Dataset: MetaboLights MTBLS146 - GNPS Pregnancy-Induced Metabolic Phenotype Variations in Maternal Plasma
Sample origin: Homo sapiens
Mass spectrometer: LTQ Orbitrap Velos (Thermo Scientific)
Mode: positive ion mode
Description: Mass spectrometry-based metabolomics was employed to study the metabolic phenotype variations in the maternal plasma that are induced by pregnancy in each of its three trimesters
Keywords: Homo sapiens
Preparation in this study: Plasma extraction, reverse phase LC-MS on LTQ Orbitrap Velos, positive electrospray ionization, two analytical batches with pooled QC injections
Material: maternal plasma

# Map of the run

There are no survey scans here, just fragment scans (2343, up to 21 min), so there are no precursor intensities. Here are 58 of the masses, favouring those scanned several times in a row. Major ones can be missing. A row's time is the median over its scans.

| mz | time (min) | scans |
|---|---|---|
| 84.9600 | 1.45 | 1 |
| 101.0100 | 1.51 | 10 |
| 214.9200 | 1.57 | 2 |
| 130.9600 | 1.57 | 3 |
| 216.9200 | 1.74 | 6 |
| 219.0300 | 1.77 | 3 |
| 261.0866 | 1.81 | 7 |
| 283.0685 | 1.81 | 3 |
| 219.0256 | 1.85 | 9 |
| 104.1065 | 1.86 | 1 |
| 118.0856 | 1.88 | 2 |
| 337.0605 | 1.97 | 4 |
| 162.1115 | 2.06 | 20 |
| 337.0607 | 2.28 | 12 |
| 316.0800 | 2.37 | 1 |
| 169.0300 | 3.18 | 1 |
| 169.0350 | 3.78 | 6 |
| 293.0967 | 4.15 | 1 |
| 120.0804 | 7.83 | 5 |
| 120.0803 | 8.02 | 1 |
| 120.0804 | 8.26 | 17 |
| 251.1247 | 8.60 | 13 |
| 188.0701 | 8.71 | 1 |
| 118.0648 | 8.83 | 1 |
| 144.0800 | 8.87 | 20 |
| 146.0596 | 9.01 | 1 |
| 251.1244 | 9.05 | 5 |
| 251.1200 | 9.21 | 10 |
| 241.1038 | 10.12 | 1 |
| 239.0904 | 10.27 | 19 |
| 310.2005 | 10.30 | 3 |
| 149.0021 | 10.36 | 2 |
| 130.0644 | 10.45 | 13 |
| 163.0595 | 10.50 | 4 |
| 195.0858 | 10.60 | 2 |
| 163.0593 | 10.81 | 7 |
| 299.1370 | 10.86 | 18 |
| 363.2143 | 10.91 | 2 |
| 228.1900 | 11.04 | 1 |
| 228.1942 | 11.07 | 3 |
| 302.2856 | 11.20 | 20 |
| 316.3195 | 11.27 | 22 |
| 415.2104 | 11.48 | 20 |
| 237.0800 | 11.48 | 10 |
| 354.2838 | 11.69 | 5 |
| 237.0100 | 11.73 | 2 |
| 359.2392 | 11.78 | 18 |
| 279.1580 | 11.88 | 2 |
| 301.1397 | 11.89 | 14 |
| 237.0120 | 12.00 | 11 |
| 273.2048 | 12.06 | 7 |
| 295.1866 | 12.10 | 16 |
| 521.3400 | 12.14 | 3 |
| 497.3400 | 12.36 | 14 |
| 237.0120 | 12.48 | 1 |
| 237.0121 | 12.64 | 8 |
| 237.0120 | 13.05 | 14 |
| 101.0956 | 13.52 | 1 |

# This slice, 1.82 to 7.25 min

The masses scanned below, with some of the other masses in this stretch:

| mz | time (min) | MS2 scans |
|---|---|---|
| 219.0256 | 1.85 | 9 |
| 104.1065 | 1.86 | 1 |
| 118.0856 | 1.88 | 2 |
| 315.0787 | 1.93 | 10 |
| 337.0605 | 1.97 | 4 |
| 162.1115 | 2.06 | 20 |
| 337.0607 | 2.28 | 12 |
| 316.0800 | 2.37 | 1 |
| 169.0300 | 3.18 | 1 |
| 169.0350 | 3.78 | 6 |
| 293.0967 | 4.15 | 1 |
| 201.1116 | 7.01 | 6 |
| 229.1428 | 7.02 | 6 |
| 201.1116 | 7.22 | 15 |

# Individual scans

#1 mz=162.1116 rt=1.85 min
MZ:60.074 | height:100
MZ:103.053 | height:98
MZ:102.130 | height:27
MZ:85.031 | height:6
Best ion formula, uncertain: C7H16NO3+. A better scan would help confirm this. Some main peaks are unassigned, so the spectrum may be mixed.

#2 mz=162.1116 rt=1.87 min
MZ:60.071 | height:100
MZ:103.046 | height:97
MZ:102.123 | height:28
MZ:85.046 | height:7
Best ion formula, uncertain: C7H16NO3+. A better scan would help confirm this. Some main peaks are unassigned, so the spectrum may be mixed.

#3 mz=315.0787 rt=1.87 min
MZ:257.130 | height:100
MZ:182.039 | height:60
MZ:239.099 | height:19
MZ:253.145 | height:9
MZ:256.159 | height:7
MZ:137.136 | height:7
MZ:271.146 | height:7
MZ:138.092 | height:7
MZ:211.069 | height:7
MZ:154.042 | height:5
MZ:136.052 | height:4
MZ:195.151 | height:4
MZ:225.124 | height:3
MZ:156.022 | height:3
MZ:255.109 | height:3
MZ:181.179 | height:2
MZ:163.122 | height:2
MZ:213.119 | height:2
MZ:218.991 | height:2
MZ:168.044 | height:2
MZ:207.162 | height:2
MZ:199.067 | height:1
Best ion formula, uncertain: C10H16N2NaO8+. A better scan would help confirm this. Some main peaks are unassigned, so the spectrum may be mixed.

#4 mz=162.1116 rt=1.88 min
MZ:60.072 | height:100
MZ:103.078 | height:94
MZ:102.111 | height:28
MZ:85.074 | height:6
Best ion formula, uncertain: C7H16NO3+. A better scan would help confirm this. Some main peaks are unassigned, so the spectrum may be mixed.

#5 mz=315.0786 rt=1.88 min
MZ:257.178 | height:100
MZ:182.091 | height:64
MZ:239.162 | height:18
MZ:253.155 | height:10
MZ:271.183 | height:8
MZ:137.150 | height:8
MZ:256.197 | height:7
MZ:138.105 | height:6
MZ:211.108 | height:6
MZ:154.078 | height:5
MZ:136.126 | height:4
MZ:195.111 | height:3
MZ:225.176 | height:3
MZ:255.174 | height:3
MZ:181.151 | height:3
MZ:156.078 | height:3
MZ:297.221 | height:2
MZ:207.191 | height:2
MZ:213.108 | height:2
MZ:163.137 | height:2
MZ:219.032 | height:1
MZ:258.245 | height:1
Best ion formula, uncertain: C10H16N2NaO8+. A better scan would help confirm this. Some main peaks are unassigned, so the spectrum may be mixed.

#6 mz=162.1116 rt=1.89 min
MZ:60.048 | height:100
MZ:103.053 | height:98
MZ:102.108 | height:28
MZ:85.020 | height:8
Best ion formula, uncertain: C7H16NO3+. A better scan would help confirm this. Some main peaks are unassigned, so the spectrum may be mixed.

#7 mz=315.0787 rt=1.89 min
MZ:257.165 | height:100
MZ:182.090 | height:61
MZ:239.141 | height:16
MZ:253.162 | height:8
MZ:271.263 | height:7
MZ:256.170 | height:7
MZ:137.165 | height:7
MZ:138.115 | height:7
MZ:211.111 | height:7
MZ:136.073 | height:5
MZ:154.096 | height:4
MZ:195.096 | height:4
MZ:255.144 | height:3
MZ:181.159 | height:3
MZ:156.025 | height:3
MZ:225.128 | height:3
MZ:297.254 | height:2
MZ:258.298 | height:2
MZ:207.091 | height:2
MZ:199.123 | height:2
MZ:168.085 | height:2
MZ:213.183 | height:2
Best ion formula, uncertain: C10H16N2NaO8+. A better scan would help confirm this. Some main peaks are unassigned, so the spectrum may be mixed.

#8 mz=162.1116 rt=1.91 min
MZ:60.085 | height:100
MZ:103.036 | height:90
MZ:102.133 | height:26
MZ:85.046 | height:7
Ion formula C7H16NO3+; adduct and structure open. A better scan would help confirm this. Some main peaks are unassigned, so the spectrum may be mixed.

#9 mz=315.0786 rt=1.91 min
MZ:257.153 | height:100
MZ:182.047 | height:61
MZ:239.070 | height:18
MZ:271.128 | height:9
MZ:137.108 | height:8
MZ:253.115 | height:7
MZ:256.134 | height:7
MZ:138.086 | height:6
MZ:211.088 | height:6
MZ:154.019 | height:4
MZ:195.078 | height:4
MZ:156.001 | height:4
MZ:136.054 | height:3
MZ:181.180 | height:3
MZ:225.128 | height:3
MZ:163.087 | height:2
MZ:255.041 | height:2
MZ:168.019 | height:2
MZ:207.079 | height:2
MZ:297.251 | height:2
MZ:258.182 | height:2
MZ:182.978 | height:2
Ion formula C10H16N2NaO8+; adduct and structure open. A better scan would help confirm this. Some main peaks are unassigned, so the spectrum may be mixed.

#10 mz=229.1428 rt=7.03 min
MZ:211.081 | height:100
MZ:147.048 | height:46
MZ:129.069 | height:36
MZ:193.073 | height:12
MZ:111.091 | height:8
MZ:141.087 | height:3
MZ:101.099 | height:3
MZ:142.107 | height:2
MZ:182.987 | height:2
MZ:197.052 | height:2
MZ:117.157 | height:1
Best ion formula, uncertain: C12H21O4+. A better scan would help confirm this. Some main peaks are unassigned, so the spectrum may be mixed.

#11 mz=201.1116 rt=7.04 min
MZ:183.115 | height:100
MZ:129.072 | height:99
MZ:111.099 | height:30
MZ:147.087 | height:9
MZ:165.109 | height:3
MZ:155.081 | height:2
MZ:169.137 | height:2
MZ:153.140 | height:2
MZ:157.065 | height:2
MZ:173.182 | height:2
Best ion formula, uncertain: C10H17O4+. A better scan would help confirm this. Some main peaks are unassigned, so the spectrum may be mixed.

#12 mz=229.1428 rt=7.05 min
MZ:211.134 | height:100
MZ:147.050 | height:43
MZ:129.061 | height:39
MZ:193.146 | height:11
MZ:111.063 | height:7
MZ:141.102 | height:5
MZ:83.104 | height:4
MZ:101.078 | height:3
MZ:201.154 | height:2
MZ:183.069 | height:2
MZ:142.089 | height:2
Best ion formula, uncertain: C12H21O4+. A better scan would help confirm this. Estimated probability 0.73.

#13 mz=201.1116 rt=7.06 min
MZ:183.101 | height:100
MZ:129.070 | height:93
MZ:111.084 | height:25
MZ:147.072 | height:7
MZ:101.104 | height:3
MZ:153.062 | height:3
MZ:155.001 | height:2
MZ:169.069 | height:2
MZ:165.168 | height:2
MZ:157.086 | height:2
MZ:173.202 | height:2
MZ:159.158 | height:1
Neutral losses: H2O to 183.101. Best ion formula, uncertain: C10H17O4+. A better scan would help confirm this. Estimated probability 0.70.

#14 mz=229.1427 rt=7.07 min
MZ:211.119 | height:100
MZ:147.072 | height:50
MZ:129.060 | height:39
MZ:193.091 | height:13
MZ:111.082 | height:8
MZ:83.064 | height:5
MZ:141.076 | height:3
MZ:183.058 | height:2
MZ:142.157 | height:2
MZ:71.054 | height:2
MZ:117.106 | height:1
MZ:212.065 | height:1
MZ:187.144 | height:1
Best ion formula, uncertain: C12H21O4+. A better scan would help confirm this. Some main peaks are unassigned, so the spectrum may be mixed.

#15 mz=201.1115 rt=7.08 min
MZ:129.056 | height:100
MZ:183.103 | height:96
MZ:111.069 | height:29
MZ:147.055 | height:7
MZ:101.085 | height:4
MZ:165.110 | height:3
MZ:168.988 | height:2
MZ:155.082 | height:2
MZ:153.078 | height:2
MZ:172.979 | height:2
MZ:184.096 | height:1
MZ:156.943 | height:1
Best ion formula, uncertain: C10H17O4+. A better scan would help confirm this. Estimated probability 0.66.

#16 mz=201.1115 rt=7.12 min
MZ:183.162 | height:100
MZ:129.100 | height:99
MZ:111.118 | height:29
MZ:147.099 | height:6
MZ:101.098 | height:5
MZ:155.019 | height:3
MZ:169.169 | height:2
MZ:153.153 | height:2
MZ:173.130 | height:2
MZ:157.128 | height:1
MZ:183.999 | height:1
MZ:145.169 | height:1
Best ion formula, uncertain: C10H17O4+. A better scan would help confirm this. Some main peaks are unassigned, so the spectrum may be mixed.

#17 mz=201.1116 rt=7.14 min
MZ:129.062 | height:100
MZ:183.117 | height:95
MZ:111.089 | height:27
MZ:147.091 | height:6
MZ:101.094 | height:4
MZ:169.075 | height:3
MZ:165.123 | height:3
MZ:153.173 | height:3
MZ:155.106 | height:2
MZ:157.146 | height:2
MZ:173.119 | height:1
Best ion formula, uncertain: C10H17O4+. A better scan would help confirm this. Some main peaks are unassigned, so the spectrum may be mixed.

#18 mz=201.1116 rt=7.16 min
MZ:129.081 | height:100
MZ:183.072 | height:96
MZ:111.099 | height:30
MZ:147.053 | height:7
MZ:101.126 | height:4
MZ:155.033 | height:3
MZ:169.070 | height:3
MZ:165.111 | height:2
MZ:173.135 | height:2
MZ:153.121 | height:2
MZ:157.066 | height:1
Best ion formula, uncertain: C10H17O4+. A better scan would help confirm this. Some main peaks are unassigned, so the spectrum may be mixed.

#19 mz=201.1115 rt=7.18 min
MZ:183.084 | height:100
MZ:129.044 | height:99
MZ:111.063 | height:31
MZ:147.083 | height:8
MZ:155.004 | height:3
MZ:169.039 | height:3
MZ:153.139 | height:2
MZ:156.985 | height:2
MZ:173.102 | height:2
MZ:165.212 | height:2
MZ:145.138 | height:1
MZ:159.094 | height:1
Best ion formula, uncertain: C10H17O4+. A better scan would help confirm this. Some main peaks are unassigned, so the spectrum may be mixed.

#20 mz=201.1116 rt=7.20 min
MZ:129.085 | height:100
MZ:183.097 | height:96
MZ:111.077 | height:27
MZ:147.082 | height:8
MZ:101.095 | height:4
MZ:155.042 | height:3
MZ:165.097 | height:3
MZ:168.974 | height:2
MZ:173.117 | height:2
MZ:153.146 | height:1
Best ion formula, uncertain: C10H17O4+. A better scan would help confirm this. Some main peaks are unassigned, so the spectrum may be mixed.

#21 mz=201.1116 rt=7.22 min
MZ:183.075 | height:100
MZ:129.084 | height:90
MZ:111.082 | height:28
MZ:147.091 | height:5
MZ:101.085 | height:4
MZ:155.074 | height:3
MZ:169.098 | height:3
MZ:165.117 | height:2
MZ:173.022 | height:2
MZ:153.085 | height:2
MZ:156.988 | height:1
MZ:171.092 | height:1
Best ion formula, uncertain: C10H17O4+. A better scan would help confirm this. Some main peaks are unassigned, so the spectrum may be mixed.

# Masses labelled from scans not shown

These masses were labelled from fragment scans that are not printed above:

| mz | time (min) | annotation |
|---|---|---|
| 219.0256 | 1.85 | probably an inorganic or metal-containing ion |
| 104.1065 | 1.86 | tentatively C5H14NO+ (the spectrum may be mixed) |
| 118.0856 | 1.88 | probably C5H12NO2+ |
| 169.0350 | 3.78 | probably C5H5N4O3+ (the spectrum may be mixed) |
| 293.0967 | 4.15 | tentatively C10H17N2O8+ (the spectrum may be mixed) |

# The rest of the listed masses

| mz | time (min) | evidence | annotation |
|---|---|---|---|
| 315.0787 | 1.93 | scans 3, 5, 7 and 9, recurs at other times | tentatively C10H16N2NaO8+ (the spectrum may be mixed) (perhaps background, or a peak's tail) |
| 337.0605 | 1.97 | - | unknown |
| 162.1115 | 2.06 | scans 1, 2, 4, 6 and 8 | tentatively C7H16NO3+ (the spectrum may be mixed) |
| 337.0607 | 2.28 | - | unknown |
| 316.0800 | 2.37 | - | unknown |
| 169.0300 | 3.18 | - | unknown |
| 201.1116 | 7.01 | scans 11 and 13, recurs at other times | tentatively C10H17O4+ (the spectrum may be mixed) (perhaps background, or a peak's tail) |
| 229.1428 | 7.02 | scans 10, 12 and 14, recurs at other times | tentatively C12H21O4+ (the spectrum may be mixed) (perhaps background, or a peak's tail) |
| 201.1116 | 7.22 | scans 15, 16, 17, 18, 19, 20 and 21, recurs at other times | tentatively C10H17O4+ (perhaps background, or a peak's tail) |